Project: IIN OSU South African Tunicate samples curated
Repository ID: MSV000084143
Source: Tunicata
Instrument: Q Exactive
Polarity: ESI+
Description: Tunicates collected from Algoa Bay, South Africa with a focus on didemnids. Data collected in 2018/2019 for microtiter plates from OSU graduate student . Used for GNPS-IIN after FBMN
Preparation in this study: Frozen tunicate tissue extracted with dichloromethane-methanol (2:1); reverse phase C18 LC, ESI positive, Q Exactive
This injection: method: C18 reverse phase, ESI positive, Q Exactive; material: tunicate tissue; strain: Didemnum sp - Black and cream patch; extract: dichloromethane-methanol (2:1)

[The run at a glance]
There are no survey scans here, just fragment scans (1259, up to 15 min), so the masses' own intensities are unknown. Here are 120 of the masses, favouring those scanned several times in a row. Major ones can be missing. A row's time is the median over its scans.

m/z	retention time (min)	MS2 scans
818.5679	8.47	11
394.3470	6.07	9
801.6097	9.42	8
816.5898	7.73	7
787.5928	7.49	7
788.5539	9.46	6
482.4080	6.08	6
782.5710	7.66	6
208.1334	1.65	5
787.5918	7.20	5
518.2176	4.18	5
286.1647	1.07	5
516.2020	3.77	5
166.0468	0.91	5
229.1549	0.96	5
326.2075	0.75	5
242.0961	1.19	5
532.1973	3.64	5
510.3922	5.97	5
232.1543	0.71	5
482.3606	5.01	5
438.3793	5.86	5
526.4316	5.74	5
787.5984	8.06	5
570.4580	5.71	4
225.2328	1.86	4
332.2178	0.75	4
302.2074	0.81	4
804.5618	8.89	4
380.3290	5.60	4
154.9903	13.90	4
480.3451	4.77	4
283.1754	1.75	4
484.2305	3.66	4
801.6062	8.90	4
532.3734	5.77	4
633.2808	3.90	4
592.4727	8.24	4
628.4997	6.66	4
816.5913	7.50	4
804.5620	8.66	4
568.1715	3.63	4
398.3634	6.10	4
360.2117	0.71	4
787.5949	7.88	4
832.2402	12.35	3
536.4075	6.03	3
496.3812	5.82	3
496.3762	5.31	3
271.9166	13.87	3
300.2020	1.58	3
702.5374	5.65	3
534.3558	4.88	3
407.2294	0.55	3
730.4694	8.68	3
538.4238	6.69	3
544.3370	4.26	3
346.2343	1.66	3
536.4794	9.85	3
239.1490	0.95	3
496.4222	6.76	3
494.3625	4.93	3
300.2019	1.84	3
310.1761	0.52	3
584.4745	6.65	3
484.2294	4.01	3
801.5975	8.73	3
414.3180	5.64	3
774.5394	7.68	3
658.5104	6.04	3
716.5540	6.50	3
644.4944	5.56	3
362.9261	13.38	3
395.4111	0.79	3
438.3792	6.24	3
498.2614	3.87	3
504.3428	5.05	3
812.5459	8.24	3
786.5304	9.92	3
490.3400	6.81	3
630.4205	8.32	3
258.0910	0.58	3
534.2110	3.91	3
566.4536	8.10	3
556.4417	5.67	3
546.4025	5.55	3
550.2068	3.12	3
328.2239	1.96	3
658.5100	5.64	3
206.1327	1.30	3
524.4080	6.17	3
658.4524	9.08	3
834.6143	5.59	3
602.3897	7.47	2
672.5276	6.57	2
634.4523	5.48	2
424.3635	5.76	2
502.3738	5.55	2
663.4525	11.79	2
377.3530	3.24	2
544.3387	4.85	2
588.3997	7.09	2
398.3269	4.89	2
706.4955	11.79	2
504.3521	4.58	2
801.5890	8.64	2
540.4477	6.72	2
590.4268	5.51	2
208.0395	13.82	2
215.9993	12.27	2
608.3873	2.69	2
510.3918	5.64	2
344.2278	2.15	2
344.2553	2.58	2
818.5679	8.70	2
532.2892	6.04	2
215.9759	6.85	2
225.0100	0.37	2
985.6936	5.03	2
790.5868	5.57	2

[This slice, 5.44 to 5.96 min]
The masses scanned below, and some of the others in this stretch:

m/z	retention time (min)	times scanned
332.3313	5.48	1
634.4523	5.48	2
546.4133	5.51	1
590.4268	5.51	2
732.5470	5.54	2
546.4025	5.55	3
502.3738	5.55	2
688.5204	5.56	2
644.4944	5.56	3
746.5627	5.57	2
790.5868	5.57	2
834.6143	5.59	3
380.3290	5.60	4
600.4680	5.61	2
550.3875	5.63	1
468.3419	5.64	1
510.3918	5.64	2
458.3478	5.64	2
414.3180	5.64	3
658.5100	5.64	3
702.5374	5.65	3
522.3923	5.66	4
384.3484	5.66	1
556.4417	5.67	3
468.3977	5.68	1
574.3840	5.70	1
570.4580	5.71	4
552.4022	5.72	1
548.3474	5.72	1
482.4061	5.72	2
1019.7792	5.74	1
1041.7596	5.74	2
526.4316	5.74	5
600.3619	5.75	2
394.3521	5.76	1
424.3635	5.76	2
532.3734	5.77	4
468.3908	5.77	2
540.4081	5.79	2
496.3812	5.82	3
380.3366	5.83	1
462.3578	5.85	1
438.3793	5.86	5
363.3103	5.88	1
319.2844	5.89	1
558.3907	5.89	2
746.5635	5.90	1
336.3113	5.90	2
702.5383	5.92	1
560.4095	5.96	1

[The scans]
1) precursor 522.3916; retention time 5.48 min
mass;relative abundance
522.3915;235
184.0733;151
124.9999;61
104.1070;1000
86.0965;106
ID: Lipid LPC O-19:1 (C27H56NO6P, [M+H]+); chains and positions are not fixed. Estimated probability 0.95.
Peak formulas, by exact mass:
86.0965 C5H12N+
104.1070 C5H14NO+
124.9999 C2H6O4P+
184.0733 C5H15NO4P+
522.3915 C27H57NO6P+ (precursor)

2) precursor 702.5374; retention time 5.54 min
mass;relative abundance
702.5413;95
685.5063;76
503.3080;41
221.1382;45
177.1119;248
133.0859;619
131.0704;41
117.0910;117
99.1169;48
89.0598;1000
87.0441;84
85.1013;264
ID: Likely formula C35H72O12 ([M+NH4]+, ion C35H76NO12+). Estimated probability 0.80. Likely class: Organooxygen compounds.
Chance of each structure for C35H72O12 [M+NH4]+:
CCCCCCCCCCCCCOCCOCCOCCOCCOCCOCCOCCOCCOCCOCCOCCO (47%)
CC(C)CCCCCCCCCCOCCOCCOCCOCCOCCOCCOCCOCCOCCOCCOCCO (4%)
none of these (49%)
Peak formulas, by exact mass:
85.1013 C6H13+
87.0441 C4H7O2+
89.0598 C4H9O2+
99.1169 C7H15+
117.0910 C6H13O2+
131.0704 C6H11O3+
133.0859 C6H13O3+
177.1119 C8H17O4+
221.1382 C10H21O5+
503.3080 C22H47O12+
685.5063 C35H73O12+ (NH3 lost)
702.5413 C35H76NO12+ (precursor)

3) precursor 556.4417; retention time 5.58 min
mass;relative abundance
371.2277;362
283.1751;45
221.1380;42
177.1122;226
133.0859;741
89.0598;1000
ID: Likely Octaethylene glycol monododecyl ether, CCCCCCCCCCCCOCCOCCOCCOCCOCCOCCOCCOCCO or a close isomer (C28H58O9, [M+NH4]+). Estimated probability 0.75. Likely class: Organooxygen compounds.
Peak formulas, by exact mass:
89.0598 C4H9O2+
133.0859 C6H13O3+
177.1122 C8H17O4+
221.1380 C10H21O5+
283.1751 C12H27O7+
371.2277 C16H35O9+

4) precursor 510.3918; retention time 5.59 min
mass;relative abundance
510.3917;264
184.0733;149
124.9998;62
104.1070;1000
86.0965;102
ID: Likely the lipid LPC O-18:0 (C26H56NO6P, [M+H]+). Estimated probability 0.77.
Peak formulas, by exact mass:
86.0965 C5H12N+
104.1070 C5H14NO+
124.9998 C2H6O4P+
184.0733 C5H15NO4P+
510.3917 C26H57NO6P+ (precursor)

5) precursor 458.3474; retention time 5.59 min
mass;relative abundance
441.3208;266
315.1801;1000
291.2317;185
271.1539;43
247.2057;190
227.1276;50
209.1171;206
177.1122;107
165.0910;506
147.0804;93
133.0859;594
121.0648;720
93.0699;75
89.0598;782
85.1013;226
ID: Likely formula C25H44O6 ([M+NH4]+, ion C25H48NO6+). Estimated probability 1.00. Likely class: Benzene and substituted derivatives.
Chance of each structure for C25H44O6 [M+NH4]+:
CCCCCCC(C)(C)c1ccc(OCCOCCOCCOCCOCCO)cc1 (28%)
CCCCCCCCCc1ccc(OCCOCCOCCOCCOCCO)cc1 (14%)
none of these (58%)
Peak formulas, by exact mass:
85.1013 C6H13+
93.0699 C7H9+
121.0648 C8H9O+
147.0804 C10H11O+
165.0910 C10H13O2+
209.1171 C12H17O3+
227.1276 C12H19O4+
247.2057 C17H27O+
271.1539 C14H23O5+
315.1801 C16H27O6+
441.3208 C25H45O6+ (NH3 lost)

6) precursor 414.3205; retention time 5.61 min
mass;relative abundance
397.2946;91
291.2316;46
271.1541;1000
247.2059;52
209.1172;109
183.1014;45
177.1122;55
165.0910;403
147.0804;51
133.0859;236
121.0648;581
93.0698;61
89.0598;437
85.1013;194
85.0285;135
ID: Likely formula C23H40O5 ([M+NH4]+, ion C23H44NO5+). Estimated probability 1.00.
Peak formulas, by exact mass:
85.0285 C4H5O2+
85.1013 C6H13+
93.0698 C7H9+
121.0648 C8H9O+
147.0804 C10H11O+
165.0910 C10H13O2+
183.1014 C10H15O3+
209.1172 C12H17O3+
271.1541 C14H23O5+
397.2946 C23H41O5+ (NH3 lost)

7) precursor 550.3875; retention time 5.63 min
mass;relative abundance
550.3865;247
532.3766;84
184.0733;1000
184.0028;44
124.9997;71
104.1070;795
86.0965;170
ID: lysophosphatidylcholine; LPC 20:1; C28H56NO7P; [M+H]+.
Peak formulas, by exact mass:
86.0965 C5H12N+
104.1070 C5H14NO+
124.9997 C2H6O4P+
184.0733 C5H15NO4P+
532.3766 C28H55NO6P+ (H2O lost)
550.3865 C28H57NO7P+ (precursor)

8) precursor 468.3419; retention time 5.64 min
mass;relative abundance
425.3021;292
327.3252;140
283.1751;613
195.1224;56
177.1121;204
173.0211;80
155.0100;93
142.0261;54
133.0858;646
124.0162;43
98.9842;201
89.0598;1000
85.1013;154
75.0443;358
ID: Composition C23H51NO6P+; not identified further. Estimated probability 0.94. Likely class: Glycerophospholipids.
Peak formulas, by exact mass:
75.0443 C3H7O2+
85.1013 C6H13+
98.9842 H4O4P+
124.0162 C2H7NO3P+
142.0261 C2H9NO4P+
155.0100 C3H8O5P+
173.0211 C3H10O6P+
327.3252 C21H43O2+
425.3021 C21H46O6P+ (C2H5N lost)

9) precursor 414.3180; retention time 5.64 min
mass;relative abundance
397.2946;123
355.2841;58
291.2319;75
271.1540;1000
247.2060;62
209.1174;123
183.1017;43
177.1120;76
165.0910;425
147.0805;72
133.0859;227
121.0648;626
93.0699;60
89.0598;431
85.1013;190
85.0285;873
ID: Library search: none. No formula scored well. Fragments with one fitting formula: 93.0699 C7H9+, 89.0598 C4H9O2+, 85.1013 C6H13+, 85.0285 C4H5O2+. Often a marker: 89.0598 (polyethylene glycol unit); isomers are possible.

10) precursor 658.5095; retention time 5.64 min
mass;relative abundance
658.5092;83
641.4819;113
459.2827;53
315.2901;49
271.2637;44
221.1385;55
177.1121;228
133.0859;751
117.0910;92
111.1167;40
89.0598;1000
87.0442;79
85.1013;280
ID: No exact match. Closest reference: Polidocanol, CCCCCCCCCCCCOCCOCCOCCOCCOCCOCCOCCOCCOCCO ([M+NH4]+ 600.4681), shifted by +58.0419 (+C3H6O). That gives C33H68O11 ([M+NH4]+). The link is tentative.
Peak formulas, by exact mass:
85.1013 C6H13+
87.0442 C4H7O2+
89.0598 C4H9O2+
111.1167 C8H15+
117.0910 C6H13O2+
133.0859 C6H13O3+
177.1121 C8H17O4+
221.1385 C10H21O5+
271.2637 C17H35O2+
315.2901 C19H39O3+
641.4819 C33H69O11+ (NH3 lost)
658.5092 C33H72NO11+ (precursor)

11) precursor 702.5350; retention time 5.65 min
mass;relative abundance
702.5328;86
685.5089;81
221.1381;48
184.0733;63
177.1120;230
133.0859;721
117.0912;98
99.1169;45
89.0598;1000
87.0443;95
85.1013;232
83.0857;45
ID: Likely formula C35H72O12 ([M+NH4]+, ion C35H76NO12+). Estimated probability 0.80. Likely class: Organooxygen compounds.
Chance of each structure for C35H72O12 [M+NH4]+:
CCCCCCCCCCCCCOCCOCCOCCOCCOCCOCCOCCOCCOCCOCCOCCO (47%)
CC(C)CCCCCCCCCCOCCOCCOCCOCCOCCOCCOCCOCCOCCOCCOCCO (4%)
none of these (49%)
Peak formulas, by exact mass:
83.0857 C6H11+
85.1013 C6H13+
87.0443 C4H7O2+
89.0598 C4H9O2+
99.1169 C7H15+
117.0912 C6H13O2+
133.0859 C6H13O3+
177.1120 C8H17O4+
221.1381 C10H21O5+
685.5089 C35H73O12+ (NH3 lost)
702.5328 C35H76NO12+ (precursor)

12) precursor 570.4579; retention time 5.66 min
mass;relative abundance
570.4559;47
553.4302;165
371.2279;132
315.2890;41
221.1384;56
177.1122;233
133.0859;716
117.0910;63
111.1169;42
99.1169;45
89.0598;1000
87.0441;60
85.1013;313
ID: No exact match. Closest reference: Polidocanol, CCCCCCCCCCCCOCCOCCOCCOCCOCCOCCOCCOCCOCCO ([M+NH4]+ 600.4681), shifted by -30.0106 (-CH2O). Likely C29H60O9, observed as [M+NH4]+. The link is tentative.
Peak formulas, by exact mass:
85.1013 C6H13+
87.0441 C4H7O2+
89.0598 C4H9O2+
99.1169 C7H15+
111.1169 C8H15+
117.0910 C6H13O2+
133.0859 C6H13O3+
177.1122 C8H17O4+
221.1384 C10H21O5+
371.2279 C16H35O9+
553.4302 C29H61O9+ (NH3 lost)
570.4559 C29H64NO9+ (precursor)

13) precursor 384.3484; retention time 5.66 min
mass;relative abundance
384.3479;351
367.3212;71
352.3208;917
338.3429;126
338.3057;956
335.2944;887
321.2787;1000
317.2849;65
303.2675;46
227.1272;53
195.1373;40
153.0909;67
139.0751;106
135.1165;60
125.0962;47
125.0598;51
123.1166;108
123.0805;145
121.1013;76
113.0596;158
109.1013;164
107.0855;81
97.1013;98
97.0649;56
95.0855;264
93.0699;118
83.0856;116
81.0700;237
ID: Likely formula C23H45NO3 ([M+H]+, ion C23H46NO3+). Estimated probability 0.84.
Peak formulas, by exact mass:
81.0700 C6H9+
83.0856 C6H11+
93.0699 C7H9+
95.0855 C7H11+
97.0649 C6H9O+
97.1013 C7H13+
107.0855 C8H11+
109.1013 C8H13+
113.0596 C6H9O2+
121.1013 C9H13+
123.0805 C8H11O+
123.1166 C9H15+
125.0598 C7H9O2+
125.0962 C8H13O+
135.1165 C10H15+
139.0751 C8H11O2+
153.0909 C9H13O2+
195.1373 C12H19O2+
303.2675 C21H35O+
317.2849 C22H37O+
321.2787 C21H37O2+
335.2944 C22H39O2+
338.3057 C21H40NO2+ (C2H6O lost)
338.3429 C22H44NO+ (CH2O2 lost)
352.3208 C22H42NO2+ (CH4O lost)
367.3212 C23H43O3+ (NH3 lost)
384.3479 C23H46NO3+ (precursor)

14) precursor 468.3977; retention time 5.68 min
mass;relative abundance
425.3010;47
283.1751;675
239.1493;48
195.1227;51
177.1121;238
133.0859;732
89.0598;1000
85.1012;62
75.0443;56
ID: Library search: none. No formula scored well. Fragments with one fitting formula: 89.0598 C4H9O2+, 85.1012 C6H13+, 75.0443 C3H7O2+. Often a marker: 89.0598 (polyethylene glycol unit); isomers are possible.

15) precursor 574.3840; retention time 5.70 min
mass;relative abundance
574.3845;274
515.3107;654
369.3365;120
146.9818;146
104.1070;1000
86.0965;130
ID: Likely formula C28H58NO7P ([M+Na]+, ion C28H58NNaO7P+). Estimated probability 0.99. Likely class: Glycerophospholipids.
Peak formulas, by exact mass:
86.0965 C5H12N+
104.1070 C5H14NO+
146.9818 C2H5NaO4P+
369.3365 C23H45O3+
515.3107 C25H49NaO7P+ (C3H9N lost)
574.3845 C28H58NNaO7P+ (precursor)

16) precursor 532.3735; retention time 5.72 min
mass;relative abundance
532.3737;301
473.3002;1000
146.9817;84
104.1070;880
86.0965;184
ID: Likely the lipid LPC O-18:0 (C26H56NO6P, [M+Na]+). Estimated probability 0.84.
Peak formulas, by exact mass:
86.0965 C5H12N+
104.1070 C5H14NO+
146.9817 C2H5NaO4P+
473.3002 C23H47NaO6P+ (C3H9N lost)
532.3737 C26H56NNaO6P+ (precursor)

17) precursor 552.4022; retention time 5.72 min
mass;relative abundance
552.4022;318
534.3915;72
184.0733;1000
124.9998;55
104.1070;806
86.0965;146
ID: Appears at about the same time as scan 15, and together they fit one molecule, C28H58NO7P, as [M+Na]+ there and [M+H]+ here. lysophosphatidylcholine; LPC 20:0; C28H58NO7P; [M+H]+.
Peak formulas, by exact mass:
86.0965 C5H12N+
104.1070 C5H14NO+
124.9998 C2H6O4P+
184.0733 C5H15NO4P+
534.3915 C28H57NO6P+ (H2O lost)
552.4022 C28H59NO7P+ (precursor)

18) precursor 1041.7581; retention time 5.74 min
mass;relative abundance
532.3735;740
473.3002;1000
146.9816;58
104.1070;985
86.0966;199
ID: Comes out with scan 16, and the two masses fit one molecule, C26H56NO6P, as [M+Na]+ there and [2M+Na]+ here. Likely the lipid LPC O-18:0 (C26H56NO6P, [2M+Na]+). Another ion of the same compound would help confirm this. Estimated probability 0.78.
Peak formulas, by exact mass:
86.0966 C5H12N+
104.1070 C5H14NO+

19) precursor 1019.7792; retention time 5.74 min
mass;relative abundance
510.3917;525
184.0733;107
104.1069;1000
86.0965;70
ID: Comes out with scan 16, and together they fit one molecule, C26H56NO6P, as [M+Na]+ there and [2M+H]+ here. That would make the ion C52H113N2O12P2+.
Peak formulas, by exact mass:
86.0965 C5H12N+
104.1069 C5H14NO+
184.0733 C5H15NO4P+

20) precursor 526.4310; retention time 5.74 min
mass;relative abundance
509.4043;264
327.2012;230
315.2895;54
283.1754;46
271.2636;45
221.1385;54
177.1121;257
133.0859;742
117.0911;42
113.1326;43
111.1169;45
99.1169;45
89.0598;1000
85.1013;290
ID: Likely formula C27H56O8 ([M+NH4]+, ion C27H60NO8+). Estimated probability 0.96. Likely class: Organooxygen compounds.
Chance of each structure for C27H56O8 [M+NH4]+:
CCCCCCCCCCCCCOCCOCCOCCOCCOCCOCCOCCO (19%)
CCCCCCCCCCCC(C)OCCOCCOCCOCCOCCOCCOCCO (in silico) (10%)
none of these (71%)
Peak formulas, by exact mass:
85.1013 C6H13+
99.1169 C7H15+
111.1169 C8H15+
113.1326 C8H17+
117.0911 C6H13O2+
271.2636 C17H35O2+
283.1754 C12H27O7+
327.2012 C14H31O8+
509.4043 C27H57O8+ (NH3 lost)

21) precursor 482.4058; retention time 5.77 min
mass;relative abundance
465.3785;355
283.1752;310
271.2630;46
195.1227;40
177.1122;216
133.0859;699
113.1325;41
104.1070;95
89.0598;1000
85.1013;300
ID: Likely formula C25H52O7 ([M+NH4]+, ion C25H56NO7+). Estimated probability 0.99. Likely class: Organooxygen compounds.
Peak formulas, by exact mass:
85.1013 C6H13+
113.1325 C8H17+
195.1227 C8H19O5+
283.1752 C12H27O7+
465.3785 C25H53O7+ (NH3 lost)

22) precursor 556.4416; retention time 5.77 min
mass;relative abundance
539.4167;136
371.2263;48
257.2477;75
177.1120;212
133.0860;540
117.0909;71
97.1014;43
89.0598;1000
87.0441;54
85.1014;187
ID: [M+NH4]+ of C28H58O9; a weak lead is Octaethylene glycol monododecyl ether, CCCCCCCCCCCCOCCOCCOCCOCCOCCOCCOCCOCCO or something close to it. Estimated probability 0.58. Likely class: Organooxygen compounds.
Peak formulas, by exact mass:
85.1014 C6H13+
87.0441 C4H7O2+
89.0598 C4H9O2+
97.1014 C7H13+
117.0909 C6H13O2+
133.0860 C6H13O3+
177.1120 C8H17O4+
257.2477 C16H33O2+
371.2263 C16H35O9+
539.4167 C28H59O9+ (NH3 lost)

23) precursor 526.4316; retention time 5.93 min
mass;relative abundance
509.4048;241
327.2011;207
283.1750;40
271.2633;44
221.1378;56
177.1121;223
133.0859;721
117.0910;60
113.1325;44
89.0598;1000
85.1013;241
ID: Likely formula C27H56O8 ([M+NH4]+, ion C27H60NO8+). Estimated probability 0.96. Likely class: Organooxygen compounds.
Chance of each structure for C27H56O8 [M+NH4]+:
CCCCCCCCCCCCCOCCOCCOCCOCCOCCOCCOCCO (19%)
CCCCCCCCCCCC(C)OCCOCCOCCOCCOCCOCCOCCO (in silico) (10%)
none of these (71%)
Peak formulas, by exact mass:
85.1013 C6H13+
113.1325 C8H17+
117.0910 C6H13O2+
271.2633 C17H35O2+
283.1750 C12H27O7+
327.2011 C14H31O8+
509.4048 C27H57O8+ (NH3 lost)

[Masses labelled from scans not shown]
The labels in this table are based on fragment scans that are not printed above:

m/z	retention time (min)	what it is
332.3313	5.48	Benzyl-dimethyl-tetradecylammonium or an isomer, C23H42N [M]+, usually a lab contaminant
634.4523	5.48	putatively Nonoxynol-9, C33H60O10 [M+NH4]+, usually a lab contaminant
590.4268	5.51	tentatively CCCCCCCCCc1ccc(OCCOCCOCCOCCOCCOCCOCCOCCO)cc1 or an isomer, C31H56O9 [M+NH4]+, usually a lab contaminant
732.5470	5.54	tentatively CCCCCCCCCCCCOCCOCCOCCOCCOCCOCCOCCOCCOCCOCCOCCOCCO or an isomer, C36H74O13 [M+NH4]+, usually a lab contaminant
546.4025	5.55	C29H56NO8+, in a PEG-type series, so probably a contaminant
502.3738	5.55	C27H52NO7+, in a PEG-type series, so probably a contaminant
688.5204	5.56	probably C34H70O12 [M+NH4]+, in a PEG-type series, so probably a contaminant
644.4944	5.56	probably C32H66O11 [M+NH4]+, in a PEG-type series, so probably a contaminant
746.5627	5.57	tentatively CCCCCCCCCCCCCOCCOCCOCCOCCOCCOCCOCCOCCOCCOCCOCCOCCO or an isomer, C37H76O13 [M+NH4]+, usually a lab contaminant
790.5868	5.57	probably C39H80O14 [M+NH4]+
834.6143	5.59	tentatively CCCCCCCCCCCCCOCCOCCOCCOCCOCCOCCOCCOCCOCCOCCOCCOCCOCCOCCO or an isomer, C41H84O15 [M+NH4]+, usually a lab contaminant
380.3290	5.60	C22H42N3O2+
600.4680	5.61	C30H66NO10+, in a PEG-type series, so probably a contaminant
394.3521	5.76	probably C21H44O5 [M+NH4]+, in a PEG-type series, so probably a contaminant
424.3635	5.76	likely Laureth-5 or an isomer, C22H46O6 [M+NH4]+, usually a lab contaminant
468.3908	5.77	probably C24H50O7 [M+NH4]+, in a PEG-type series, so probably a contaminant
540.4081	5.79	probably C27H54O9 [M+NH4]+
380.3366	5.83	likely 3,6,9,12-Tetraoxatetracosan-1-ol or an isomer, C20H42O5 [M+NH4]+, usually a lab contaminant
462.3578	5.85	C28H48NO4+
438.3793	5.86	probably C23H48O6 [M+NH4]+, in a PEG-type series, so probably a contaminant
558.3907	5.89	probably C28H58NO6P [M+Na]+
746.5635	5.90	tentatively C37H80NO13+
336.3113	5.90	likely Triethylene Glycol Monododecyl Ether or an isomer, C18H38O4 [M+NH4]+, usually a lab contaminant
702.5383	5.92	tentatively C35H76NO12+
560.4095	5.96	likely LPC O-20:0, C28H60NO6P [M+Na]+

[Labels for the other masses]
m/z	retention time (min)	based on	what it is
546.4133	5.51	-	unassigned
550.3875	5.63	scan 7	LPC 20:1, C28H56NO7P [M+H]+
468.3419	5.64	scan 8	C23H51NO6P+
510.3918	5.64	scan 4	likely LPC O-18:0, C26H56NO6P [M+H]+
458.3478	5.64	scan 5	probably C25H44O6 [M+NH4]+, in a PEG-type series, so probably a contaminant
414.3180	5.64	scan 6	probably C23H40O5 [M+NH4]+
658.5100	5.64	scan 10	probably C33H68O11 [M+NH4]+
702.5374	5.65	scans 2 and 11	probably C35H72O12 [M+NH4]+
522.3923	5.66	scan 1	LPC O-19:1, C27H56NO6P [M+H]+
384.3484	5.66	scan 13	probably C23H45NO3 [M+H]+
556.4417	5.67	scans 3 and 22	likely Octaethylene glycol monododecyl ether or an isomer, C28H58O9 [M+NH4]+, usually a lab contaminant
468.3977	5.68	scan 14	unassigned
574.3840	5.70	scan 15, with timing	probably [M+Na]+ of the molecule that gives 552.4022 (LPC 20:0)
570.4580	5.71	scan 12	probably C29H60O9 [M+NH4]+, in a PEG-type series, so probably a contaminant
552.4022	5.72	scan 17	LPC 20:0, C28H58NO7P [M+H]+
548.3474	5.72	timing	probably [M+K]+ of the molecule that gives 532.3734 (likely LPC O-18:0)
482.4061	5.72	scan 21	probably C25H52O7 [M+NH4]+, in a PEG-type series, so probably a contaminant
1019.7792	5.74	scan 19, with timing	probably [2M+H]+ of the molecule that gives 532.3734 (likely LPC O-18:0)
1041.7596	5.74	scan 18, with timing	probably [2M+Na]+ of the molecule that gives 532.3734 (likely LPC O-18:0)
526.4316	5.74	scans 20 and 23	probably C27H56O8 [M+NH4]+, in a PEG-type series, so probably a contaminant
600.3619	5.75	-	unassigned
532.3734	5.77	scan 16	likely LPC O-18:0, C26H56NO6P [M+Na]+
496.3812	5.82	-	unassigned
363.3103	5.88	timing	probably [M+H]+ of the molecule that gives 380.3366 (likely 3,6,9,12-Tetraoxatetracosan-1-ol or an isomer), usually a lab contaminant
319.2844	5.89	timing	probably [M+H]+ of the molecule that gives 336.3113 (likely Triethylene Glycol Monododecyl Ether or an isomer), usually a lab contaminant

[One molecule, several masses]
- At 5.72 min, 2 masses probably come from one molecule, LPC 20:0 (C28H58NO7P): 552.4022 [M+H]+ and 574.3840 [M+Na]+.
- At 5.77 min, 4 masses probably come from one molecule, likely LPC O-18:0 (C26H56NO6P): 532.3734 [M+Na]+, 548.3474 [M+K]+, 1019.7792 [2M+H]+ and 1041.7596 [2M+Na]+.
- At 5.83 min, 2 masses probably come from one molecule, likely 3,6,9,12-Tetraoxatetracosan-1-ol or an isomer (C20H42O5), usually a lab contaminant: 380.3366 [M+NH4]+ and 363.3103 [M+H]+.
- At 5.90 min, 2 masses probably come from one molecule, likely Triethylene Glycol Monododecyl Ether or an isomer (C18H38O4), usually a lab contaminant: 336.3113 [M+NH4]+ and 319.2844 [M+H]+.